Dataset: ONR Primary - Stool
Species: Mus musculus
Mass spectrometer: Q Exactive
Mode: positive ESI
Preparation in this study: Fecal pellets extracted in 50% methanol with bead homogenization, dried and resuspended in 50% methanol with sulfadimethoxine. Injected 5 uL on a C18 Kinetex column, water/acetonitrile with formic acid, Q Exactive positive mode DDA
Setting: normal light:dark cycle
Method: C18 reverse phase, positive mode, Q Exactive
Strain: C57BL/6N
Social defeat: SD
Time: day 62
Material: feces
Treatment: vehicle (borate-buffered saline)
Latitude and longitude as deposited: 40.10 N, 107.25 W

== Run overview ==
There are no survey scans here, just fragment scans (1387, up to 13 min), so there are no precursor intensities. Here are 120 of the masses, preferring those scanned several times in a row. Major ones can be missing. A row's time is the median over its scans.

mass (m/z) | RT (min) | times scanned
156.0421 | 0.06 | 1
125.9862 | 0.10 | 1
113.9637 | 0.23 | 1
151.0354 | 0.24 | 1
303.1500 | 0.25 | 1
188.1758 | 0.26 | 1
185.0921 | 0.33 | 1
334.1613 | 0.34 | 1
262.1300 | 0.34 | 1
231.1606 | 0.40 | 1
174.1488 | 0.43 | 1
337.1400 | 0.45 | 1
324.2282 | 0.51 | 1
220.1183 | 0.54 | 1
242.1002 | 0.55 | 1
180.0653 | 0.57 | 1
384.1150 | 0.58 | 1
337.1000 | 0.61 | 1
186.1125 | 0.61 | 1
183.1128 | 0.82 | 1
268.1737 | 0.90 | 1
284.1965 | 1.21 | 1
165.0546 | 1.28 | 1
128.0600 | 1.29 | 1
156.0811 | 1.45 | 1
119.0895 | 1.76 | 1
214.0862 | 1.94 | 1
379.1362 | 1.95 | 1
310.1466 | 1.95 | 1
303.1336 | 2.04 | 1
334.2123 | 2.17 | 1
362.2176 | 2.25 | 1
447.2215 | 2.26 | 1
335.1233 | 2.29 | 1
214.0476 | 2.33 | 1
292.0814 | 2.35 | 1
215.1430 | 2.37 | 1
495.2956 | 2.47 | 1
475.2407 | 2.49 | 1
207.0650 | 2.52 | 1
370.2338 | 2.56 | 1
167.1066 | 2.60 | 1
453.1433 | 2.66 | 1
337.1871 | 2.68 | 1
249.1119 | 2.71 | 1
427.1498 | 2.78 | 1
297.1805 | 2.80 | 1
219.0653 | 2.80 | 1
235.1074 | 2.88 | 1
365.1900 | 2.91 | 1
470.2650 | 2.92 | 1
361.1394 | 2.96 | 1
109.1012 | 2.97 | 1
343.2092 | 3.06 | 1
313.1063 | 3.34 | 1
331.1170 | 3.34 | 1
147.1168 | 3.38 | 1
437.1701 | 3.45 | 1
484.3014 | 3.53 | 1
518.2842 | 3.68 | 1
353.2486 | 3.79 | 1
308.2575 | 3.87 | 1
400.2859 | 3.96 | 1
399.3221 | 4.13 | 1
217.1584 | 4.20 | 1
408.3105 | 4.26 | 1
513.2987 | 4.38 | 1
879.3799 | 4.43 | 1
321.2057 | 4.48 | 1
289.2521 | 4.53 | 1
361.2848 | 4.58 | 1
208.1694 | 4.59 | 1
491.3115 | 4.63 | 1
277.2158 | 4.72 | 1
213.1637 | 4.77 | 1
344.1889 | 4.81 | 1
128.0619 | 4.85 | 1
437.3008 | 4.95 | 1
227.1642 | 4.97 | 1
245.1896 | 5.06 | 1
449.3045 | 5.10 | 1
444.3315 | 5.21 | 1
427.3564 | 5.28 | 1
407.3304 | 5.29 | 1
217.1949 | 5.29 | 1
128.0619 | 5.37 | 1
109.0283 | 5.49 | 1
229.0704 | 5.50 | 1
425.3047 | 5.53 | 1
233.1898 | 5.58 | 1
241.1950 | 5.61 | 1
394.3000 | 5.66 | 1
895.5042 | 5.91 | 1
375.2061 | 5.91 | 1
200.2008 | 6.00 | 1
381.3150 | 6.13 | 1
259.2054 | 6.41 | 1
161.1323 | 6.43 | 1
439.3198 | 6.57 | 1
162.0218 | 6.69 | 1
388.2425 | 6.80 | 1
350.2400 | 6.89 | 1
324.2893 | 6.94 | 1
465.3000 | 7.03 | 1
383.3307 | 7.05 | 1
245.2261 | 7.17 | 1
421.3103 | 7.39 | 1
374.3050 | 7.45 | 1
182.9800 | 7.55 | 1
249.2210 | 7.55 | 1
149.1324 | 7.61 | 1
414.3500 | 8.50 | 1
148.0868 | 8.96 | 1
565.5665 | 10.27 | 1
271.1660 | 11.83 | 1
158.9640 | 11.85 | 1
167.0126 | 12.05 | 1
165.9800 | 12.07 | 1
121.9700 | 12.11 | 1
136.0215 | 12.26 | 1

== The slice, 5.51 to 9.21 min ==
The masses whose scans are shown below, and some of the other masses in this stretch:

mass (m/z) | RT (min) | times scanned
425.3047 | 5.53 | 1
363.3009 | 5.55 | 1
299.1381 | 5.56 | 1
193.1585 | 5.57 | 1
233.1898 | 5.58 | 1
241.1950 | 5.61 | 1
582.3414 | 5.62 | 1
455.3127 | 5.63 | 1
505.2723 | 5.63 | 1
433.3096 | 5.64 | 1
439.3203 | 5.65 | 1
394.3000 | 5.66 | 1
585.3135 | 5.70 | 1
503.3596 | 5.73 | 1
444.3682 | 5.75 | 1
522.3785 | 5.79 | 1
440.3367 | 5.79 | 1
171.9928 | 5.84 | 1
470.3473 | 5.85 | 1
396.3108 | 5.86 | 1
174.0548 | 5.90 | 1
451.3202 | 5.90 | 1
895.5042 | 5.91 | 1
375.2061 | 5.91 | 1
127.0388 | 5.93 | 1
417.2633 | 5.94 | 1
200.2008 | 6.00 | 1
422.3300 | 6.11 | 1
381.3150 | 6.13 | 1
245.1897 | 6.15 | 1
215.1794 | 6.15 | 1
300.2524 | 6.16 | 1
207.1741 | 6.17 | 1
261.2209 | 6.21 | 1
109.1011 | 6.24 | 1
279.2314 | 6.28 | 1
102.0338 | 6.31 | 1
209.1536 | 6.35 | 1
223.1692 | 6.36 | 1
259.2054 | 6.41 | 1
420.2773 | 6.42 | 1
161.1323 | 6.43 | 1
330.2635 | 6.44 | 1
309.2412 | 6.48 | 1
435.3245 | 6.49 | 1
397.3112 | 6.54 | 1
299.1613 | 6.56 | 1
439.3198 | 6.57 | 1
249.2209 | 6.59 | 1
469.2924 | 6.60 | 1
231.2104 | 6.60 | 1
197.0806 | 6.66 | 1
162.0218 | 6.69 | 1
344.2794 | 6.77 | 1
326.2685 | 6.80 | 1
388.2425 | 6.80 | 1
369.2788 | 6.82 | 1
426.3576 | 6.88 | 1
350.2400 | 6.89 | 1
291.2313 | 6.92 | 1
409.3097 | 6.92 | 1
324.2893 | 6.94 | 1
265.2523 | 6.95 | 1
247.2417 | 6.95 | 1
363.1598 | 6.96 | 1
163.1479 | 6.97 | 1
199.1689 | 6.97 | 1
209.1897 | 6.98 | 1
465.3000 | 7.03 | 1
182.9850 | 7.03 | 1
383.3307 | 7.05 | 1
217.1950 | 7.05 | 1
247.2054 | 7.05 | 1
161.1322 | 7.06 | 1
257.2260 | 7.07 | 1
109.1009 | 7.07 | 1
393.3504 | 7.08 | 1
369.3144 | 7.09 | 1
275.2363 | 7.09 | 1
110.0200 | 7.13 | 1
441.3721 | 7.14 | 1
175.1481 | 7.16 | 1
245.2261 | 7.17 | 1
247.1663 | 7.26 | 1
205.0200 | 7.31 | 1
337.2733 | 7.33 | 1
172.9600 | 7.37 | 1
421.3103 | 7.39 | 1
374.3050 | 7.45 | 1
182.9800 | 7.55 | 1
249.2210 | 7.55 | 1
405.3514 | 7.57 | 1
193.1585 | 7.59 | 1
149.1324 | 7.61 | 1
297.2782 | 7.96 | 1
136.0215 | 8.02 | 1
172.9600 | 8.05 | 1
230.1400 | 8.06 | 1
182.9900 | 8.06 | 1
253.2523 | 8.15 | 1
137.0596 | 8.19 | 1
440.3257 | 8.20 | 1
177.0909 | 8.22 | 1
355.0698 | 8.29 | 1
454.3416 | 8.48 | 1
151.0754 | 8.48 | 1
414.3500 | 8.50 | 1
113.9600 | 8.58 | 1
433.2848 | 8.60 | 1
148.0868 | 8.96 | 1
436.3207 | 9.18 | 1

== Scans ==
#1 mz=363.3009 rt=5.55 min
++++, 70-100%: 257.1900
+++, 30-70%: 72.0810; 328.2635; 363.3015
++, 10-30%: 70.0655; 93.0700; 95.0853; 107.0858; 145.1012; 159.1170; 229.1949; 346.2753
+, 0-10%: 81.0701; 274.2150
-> Best ion formula, uncertain: C22H39N2O2+. Confidence 0.89.

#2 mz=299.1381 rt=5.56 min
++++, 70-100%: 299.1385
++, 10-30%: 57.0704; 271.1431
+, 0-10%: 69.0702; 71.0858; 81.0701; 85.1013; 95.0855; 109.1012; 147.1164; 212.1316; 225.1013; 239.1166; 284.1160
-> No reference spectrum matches. No formula scored well. Mass differences fit CO to 271.1431, C2H4O2 to 239.1166. Low-mass fragments fit 109.1012 C8H13+, 95.0855 C7H11+, 71.0858 C5H11+, 69.0702 C5H9+, 57.0704 C4H9+.

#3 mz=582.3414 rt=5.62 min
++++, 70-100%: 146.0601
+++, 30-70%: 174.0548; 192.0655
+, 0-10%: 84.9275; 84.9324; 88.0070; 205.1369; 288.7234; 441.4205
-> Ion C34H48NO7+, likely [M+H]+ of C34H47NO7; structure open. Confidence 0.94. Class: Steroids and steroid derivatives.
Candidates for C34H47NO7 [M+H]+, with the chance of each: 0.17 CC(CCC(=O)O)C1CCC2C3C(O)CC4CC(OC(=O)CC5C(=O)Nc6ccccc65)CCC4(C)C3CC(O)C12C (in silico); 0.83 none of these

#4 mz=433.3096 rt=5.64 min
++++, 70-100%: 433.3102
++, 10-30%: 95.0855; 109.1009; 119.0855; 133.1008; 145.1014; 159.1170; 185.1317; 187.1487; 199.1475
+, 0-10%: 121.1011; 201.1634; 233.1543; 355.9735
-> Ion formula C30H41O2+; adduct and structure open. Confidence 1.00.

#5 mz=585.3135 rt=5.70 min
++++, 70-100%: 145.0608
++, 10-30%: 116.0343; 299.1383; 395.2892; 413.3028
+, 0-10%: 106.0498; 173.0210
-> Ion C25H50N2O11P+, likely [M+H]+ of C25H49N2O11P; structure open. Confidence 0.73.
Candidates for C25H49N2O11P [M+H]+, with the chance of each: 0.15 CC(C)CCCCCCCCCCCC(O)CC(=O)NCC(=O)NC(COP(=O)(O)OCC(O)CO)C(=O)O (in silico); 0.85 none of these

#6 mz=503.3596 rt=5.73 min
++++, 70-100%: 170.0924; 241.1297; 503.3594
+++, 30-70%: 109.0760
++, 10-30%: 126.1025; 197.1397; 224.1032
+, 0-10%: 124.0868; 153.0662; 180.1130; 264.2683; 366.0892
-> Ion C28H47N4O4+, likely [M+H]+ of C28H46N4O4; structure open. Confidence 0.93.
Candidates for C28H46N4O4 [M+H]+, with the chance of each: 0.22 CCCCCC=CCC=CCCCCCCCC(=O)NCCC(=O)NC(Cc1cncn1C)C(=O)O (in silico); 0.78 none of these

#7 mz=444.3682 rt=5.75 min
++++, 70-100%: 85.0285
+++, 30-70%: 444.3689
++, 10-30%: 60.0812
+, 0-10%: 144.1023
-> [M+H]+ of CAR 18:0;O, C25H49NO5 (rule-based lipid annotation).

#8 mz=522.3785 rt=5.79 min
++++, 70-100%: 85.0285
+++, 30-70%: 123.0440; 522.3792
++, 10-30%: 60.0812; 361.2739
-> Ion C30H52NO6+, likely [M+H]+ of C30H51NO6; structure open. Confidence 0.97.
Candidates for C30H51NO6 [M+H]+, with the chance of each: 0.18 C[N+](C)(C)CC(CC(=O)[O-])OC(=O)CCCCCCCCCCCCCCCCc1cc(O)cc(O)c1 (in silico); 0.03 CC(CCCCCCCCCCCCCCc1cc(O)cc(O)c1)C(=O)OC(CC(=O)[O-])C[N+](C)(C)C (in silico); 0.79 none of these

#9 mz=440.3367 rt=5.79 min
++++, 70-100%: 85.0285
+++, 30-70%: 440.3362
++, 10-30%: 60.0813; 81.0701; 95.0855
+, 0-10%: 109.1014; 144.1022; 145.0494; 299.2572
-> Lipid: CAR 18:2;O (C25H45NO5, [M+H]+).

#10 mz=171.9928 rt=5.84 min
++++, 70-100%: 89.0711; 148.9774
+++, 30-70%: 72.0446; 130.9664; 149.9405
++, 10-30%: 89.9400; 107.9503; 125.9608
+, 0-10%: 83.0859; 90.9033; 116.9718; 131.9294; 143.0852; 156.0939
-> Reads as inorganic or metal-containing ion. Confidence 0.80.

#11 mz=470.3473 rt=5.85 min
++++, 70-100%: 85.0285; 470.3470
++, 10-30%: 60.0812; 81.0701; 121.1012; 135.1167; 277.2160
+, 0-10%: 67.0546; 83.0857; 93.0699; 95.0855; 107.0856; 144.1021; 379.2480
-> Level 3: CAR 19:2;O2 | C26H47NO6 | [M+H]+.

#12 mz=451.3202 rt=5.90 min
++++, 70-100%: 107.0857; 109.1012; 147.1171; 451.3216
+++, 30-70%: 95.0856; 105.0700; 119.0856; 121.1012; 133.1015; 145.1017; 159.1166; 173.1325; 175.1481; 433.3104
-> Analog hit: a known compound | CC(=CCCC(C)C1CCC2(C)C3=CCC4C(C)(C)C(=O)CCC4(C)C3CCC12C)C(=O)O | [M+H]+ | delta -4.0313 | -H4. Likely C30H42O3, observed as [M+H]+. Reads as four fewer hydrogens (two more double bonds or rings). The link is tentative.

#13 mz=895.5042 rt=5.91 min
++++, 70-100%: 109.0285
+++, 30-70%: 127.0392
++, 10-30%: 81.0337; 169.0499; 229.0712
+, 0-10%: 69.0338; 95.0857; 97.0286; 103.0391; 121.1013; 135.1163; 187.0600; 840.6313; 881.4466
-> Ion C47H75O16+, likely [M+H]+ of C47H74O16; structure open. Confidence 0.85.

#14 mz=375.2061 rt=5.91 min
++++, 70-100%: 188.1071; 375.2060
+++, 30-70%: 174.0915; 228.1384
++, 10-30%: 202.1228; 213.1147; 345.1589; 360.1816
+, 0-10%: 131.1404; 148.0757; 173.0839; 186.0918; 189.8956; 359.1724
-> Best ion formula, uncertain: C24H27N2O2+. Confidence 0.74.

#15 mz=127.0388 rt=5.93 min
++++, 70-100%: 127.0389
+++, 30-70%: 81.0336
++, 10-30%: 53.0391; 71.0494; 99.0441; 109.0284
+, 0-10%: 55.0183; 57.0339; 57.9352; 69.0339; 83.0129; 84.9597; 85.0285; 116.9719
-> Ion formula C6H7O3+; adduct and structure open. Confidence 1.00. Class: Pyrans.

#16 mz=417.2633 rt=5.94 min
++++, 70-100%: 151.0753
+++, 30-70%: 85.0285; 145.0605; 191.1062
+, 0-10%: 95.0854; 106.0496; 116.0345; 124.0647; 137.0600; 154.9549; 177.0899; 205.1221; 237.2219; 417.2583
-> Ion formula C25H37O5+; adduct and structure open. Confidence 0.97.

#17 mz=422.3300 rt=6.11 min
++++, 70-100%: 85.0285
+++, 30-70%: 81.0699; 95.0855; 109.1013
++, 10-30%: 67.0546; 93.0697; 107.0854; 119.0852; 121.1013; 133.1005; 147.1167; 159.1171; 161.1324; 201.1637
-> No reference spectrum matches. No formula scored well. Low-mass fragments fit 121.1013 C9H13+, 109.1013 C8H13+, 95.0855 C7H11+, 85.0285 C4H5O2+, 81.0699 C6H9+.

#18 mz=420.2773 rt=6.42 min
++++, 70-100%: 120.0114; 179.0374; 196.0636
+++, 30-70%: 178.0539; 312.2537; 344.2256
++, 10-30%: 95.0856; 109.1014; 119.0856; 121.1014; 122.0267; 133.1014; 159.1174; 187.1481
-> Ion C21H42NO5S+, likely [M+H]+ of C21H41NO5S; structure open. Confidence 0.89.
Candidates for C21H41NO5S [M+H]+, with the chance of each: 0.23 CCCCCCCCCCCCCCC(=O)NC(CSCC(O)CO)C(=O)O (in silico); 0.77 none of these

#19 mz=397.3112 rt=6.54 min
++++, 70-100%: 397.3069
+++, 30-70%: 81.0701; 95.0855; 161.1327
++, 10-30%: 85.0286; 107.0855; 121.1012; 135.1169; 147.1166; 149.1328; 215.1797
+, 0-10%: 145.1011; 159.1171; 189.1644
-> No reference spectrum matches. No formula scored well. Low-mass fragments fit 161.1327 C12H17+, 147.1166 C11H15+, 135.1169 C10H15+, 95.0855 C7H11+, 81.0701 C6H9+.

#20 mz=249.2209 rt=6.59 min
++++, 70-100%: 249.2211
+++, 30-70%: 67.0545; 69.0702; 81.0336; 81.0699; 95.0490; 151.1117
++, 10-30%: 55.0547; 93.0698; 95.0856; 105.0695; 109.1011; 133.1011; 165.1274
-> Ion formula C17H29O+; adduct and structure open. Confidence 1.00.

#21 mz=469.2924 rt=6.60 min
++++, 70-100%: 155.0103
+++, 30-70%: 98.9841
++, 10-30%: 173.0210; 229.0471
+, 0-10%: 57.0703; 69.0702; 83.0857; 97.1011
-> Lipid LPG O-16:1 (C22H45O8P, [M+H]+); chains and positions are not fixed. Confidence 0.93.

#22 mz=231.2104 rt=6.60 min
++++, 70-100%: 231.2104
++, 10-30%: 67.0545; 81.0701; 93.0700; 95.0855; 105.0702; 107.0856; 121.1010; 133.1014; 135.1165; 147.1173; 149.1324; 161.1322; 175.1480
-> Ion formula C17H27+; adduct and structure open. Confidence 1.00.

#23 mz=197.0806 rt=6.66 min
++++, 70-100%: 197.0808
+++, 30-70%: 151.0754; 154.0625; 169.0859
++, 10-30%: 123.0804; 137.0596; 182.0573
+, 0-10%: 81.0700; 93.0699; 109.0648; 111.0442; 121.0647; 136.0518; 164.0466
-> Ion formula C10H13O4+; adduct and structure open. Confidence 1.00.

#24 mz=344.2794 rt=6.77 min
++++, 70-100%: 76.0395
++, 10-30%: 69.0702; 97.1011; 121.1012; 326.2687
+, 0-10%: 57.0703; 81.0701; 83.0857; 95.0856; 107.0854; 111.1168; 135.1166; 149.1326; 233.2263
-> Ion formula C19H38NO4+; adduct and structure open. Confidence 1.00.

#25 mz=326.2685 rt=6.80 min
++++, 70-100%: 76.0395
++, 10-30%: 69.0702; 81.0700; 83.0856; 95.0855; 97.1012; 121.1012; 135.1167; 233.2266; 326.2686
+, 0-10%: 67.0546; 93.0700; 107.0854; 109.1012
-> Ion formula C19H36NO3+; adduct and structure open. Confidence 1.00.

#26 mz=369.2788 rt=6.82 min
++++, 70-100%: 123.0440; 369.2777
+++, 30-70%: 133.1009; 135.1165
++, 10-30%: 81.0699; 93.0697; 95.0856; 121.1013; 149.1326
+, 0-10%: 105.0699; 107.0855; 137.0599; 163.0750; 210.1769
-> Ion formula C25H37O2+; adduct and structure open. Confidence 0.97.

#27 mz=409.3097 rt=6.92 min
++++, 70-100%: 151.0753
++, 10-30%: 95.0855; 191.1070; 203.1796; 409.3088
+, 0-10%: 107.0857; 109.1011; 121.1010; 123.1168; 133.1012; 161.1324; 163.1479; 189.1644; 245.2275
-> Ion formula C28H41O2+; adduct and structure open. Confidence 1.00.

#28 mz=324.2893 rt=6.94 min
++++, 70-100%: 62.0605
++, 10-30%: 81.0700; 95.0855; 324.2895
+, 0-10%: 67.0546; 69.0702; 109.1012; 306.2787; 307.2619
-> Lipid NAE 18:2 (C20H37NO2, [M+H]+); chains and positions are not fixed. Confidence 0.99.

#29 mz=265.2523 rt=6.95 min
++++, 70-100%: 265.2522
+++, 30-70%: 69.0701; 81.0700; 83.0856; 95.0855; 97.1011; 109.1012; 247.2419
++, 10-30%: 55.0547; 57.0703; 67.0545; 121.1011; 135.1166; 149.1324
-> Ion formula C18H33O+; adduct and structure open. Confidence 1.00. Class: Fatty Acyls.

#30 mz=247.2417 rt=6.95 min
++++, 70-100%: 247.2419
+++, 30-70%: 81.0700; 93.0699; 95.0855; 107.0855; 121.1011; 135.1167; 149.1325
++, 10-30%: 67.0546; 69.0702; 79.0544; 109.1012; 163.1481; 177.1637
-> Ion formula C18H31+; adduct and structure open. Confidence 1.00.

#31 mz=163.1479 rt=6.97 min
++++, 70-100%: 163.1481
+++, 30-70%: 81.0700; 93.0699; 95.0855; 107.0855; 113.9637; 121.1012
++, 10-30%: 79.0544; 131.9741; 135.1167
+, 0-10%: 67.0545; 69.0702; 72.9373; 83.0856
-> Ion formula C12H19+; adduct and structure open. May be an in-source fragment. Confidence 0.99.

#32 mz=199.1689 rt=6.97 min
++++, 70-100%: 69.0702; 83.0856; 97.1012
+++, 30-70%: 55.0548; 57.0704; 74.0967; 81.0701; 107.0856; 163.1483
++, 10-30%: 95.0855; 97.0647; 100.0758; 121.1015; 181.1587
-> Ion formula C12H23O2+; adduct and structure open. Confidence 1.00.

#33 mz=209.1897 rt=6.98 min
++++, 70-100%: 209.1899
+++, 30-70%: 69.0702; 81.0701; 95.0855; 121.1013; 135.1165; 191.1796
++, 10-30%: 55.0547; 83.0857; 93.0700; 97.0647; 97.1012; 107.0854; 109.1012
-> Ion formula C14H25O+; adduct and structure open. Confidence 1.00. Class: Fatty Acyls.

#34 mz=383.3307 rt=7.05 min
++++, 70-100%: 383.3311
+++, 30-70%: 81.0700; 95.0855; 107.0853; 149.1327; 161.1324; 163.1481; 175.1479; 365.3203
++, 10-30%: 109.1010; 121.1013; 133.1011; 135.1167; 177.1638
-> Ion C27H43O+, likely [M+H]+ of C27H42O; structure open. Confidence 0.81. Class: Steroids and steroid derivatives.

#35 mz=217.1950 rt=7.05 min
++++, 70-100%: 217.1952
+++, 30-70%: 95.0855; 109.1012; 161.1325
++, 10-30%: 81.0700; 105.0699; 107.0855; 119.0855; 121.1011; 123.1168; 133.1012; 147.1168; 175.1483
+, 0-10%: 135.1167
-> Ion formula C16H25+; adduct and structure open. Confidence 1.00.

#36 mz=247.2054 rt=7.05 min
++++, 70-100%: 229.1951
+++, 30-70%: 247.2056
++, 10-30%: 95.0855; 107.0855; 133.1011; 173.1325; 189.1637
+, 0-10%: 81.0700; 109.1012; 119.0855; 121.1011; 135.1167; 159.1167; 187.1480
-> Ion formula C17H27O+; adduct and structure open. Confidence 1.00.
Candidates for C17H26O [M+H]+, with the chance of each: 0.13 CC(=O)CC1(C)C2CC3(CC=C2C)C(C)CCC13; 0.03 CCC=CCC=CCC=CCC=CCCC(C)=O (in silico); 0.84 none of these

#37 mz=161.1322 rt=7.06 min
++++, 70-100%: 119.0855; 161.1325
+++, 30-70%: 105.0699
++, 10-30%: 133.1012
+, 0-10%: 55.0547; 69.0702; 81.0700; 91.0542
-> Ion formula C12H17+; adduct and structure open. Confidence 0.99.

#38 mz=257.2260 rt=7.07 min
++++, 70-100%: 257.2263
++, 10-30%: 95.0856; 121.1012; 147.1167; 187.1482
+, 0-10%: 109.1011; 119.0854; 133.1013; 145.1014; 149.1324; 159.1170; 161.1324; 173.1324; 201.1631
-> Ion formula C19H29+; adduct and structure open. Confidence 1.00.

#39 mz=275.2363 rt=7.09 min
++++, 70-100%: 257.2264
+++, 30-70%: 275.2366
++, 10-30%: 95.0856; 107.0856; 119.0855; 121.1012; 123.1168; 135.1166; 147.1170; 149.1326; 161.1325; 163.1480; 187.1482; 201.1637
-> Ion formula C19H31O+; adduct and structure open. Confidence 1.00.

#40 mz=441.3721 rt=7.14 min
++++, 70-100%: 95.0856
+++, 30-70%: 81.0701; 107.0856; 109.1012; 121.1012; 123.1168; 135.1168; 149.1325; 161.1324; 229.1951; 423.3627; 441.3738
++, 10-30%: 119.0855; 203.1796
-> Ion C30H49O2+, likely [M+H]+ of C30H48O2; structure open. Confidence 0.82.
Candidates, with the chance of each: 0.21 Soyaspongenol C, CC1(C)C=CC2(C)CCC3(C)C(=CCC4C5(C)CCC(O)C(C)(CO)C5CCC43C)C2C1 as [M+H]+; 0.08 soyasapogenol B, CC1(C)CC(O)C2(C)CCC3(C)C(=CCC4C5(C)CCC(O)C(C)(CO)C5CCC43C)C2C1 as [M+H-H2O]+; 0.03 CC1C(=O)CCC2C1(C)CCC1C2(C)CCC2(C)C3CC(C)(CO)CCC3(CO)CCC12C as [M+H-H2O]+; 0.68 none of these

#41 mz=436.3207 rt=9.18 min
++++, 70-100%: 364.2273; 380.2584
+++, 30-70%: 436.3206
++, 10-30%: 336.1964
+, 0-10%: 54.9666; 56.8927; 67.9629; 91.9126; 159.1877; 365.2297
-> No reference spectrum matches. Candidate ion formulas, none certain: C29H42NO2+, score 0.77. Top candidate: [M+H]+ of C29H41NO2. Mass differences fit C4H8 to 380.2584.

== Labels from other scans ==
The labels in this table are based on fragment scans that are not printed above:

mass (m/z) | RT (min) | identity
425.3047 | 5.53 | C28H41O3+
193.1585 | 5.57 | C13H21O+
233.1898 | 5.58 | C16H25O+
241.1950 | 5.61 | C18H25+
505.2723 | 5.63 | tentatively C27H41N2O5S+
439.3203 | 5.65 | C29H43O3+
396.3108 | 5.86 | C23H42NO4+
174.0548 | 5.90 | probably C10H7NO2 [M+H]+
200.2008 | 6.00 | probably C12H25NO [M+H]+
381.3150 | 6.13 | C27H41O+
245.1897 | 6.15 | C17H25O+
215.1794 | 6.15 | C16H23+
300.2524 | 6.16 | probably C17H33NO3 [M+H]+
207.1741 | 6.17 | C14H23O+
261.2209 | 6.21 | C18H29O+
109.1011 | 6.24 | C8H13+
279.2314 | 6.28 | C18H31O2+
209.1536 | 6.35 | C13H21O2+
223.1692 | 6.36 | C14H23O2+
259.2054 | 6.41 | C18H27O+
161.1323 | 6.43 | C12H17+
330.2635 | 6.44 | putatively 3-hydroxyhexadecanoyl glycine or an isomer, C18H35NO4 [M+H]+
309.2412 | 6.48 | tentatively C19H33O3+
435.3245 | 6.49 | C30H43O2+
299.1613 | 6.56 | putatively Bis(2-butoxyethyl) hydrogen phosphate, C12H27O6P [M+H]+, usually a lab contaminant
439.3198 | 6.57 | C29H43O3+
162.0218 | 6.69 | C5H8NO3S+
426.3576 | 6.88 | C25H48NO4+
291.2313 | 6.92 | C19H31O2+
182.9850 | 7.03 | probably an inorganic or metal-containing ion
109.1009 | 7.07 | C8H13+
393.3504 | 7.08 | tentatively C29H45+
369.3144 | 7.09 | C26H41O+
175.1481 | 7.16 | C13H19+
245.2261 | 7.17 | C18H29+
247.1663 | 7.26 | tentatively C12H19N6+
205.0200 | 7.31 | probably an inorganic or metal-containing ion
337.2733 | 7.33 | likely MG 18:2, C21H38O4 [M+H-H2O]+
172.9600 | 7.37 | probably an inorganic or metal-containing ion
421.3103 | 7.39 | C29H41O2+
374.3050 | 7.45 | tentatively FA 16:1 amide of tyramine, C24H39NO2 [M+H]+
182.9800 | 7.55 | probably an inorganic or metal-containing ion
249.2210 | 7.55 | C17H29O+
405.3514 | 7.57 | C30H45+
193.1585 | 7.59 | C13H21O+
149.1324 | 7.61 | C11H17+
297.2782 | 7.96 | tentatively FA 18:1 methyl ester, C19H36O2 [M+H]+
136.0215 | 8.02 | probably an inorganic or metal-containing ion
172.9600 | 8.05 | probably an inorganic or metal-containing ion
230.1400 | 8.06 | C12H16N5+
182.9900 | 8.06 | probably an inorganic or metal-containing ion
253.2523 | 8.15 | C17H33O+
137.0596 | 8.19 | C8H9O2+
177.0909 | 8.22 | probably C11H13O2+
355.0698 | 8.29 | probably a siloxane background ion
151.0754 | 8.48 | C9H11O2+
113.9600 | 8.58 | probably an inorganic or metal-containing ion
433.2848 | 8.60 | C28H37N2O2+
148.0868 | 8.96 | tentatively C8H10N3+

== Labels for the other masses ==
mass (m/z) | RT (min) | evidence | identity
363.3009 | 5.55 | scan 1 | tentatively C22H39N2O2+
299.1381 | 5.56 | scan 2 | not assigned
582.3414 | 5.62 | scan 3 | probably C34H47NO7 [M+H]+
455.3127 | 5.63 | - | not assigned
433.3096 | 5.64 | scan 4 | C30H41O2+
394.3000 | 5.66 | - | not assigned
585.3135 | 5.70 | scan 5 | probably C25H49N2O11P [M+H]+
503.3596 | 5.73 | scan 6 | probably C28H46N4O4 [M+H]+
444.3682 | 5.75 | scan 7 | CAR 18:0;O, C25H49NO5 [M+H]+
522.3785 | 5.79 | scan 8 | probably C30H51NO6 [M+H]+
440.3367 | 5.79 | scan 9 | CAR 18:2;O, C25H45NO5 [M+H]+
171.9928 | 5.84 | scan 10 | probably an inorganic or metal-containing ion
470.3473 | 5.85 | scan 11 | CAR 19:2;O2, C26H47NO6 [M+H]+
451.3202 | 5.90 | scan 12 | probably C30H42O3 [M+H]+
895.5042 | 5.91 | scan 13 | probably C47H74O16 [M+H]+
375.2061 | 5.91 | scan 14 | tentatively C24H27N2O2+
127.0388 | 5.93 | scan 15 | C6H7O3+
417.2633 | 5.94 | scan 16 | C25H37O5+
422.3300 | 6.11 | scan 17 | not assigned
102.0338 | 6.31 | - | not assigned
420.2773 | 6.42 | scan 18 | probably C21H41NO5S [M+H]+
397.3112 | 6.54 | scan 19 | not assigned
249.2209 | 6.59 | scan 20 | C17H29O+
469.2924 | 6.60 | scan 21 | LPG O-16:1, C22H45O8P [M+H]+
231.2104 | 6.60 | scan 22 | C17H27+
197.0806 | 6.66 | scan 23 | C10H13O4+
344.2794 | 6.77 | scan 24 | C19H38NO4+
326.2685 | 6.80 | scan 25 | C19H36NO3+
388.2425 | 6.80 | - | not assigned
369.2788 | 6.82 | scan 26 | C25H37O2+
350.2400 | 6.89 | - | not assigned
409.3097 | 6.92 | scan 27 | C28H41O2+
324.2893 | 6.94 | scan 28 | NAE 18:2, C20H37NO2 [M+H]+
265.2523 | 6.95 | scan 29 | C18H33O+
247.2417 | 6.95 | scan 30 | C18H31+
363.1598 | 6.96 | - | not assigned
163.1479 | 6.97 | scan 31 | C12H19+
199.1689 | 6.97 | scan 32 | C12H23O2+
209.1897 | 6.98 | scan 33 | C14H25O+
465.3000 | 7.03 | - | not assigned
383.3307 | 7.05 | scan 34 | probably C27H42O [M+H]+
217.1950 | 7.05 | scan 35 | C16H25+
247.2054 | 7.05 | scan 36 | C17H27O+
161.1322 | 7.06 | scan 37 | C12H17+
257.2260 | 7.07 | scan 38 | C19H29+
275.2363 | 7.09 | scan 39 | C19H31O+
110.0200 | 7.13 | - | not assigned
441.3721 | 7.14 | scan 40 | probably C30H48O2 [M+H]+
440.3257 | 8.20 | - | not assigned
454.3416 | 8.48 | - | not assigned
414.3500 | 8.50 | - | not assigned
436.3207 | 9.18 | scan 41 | not assigned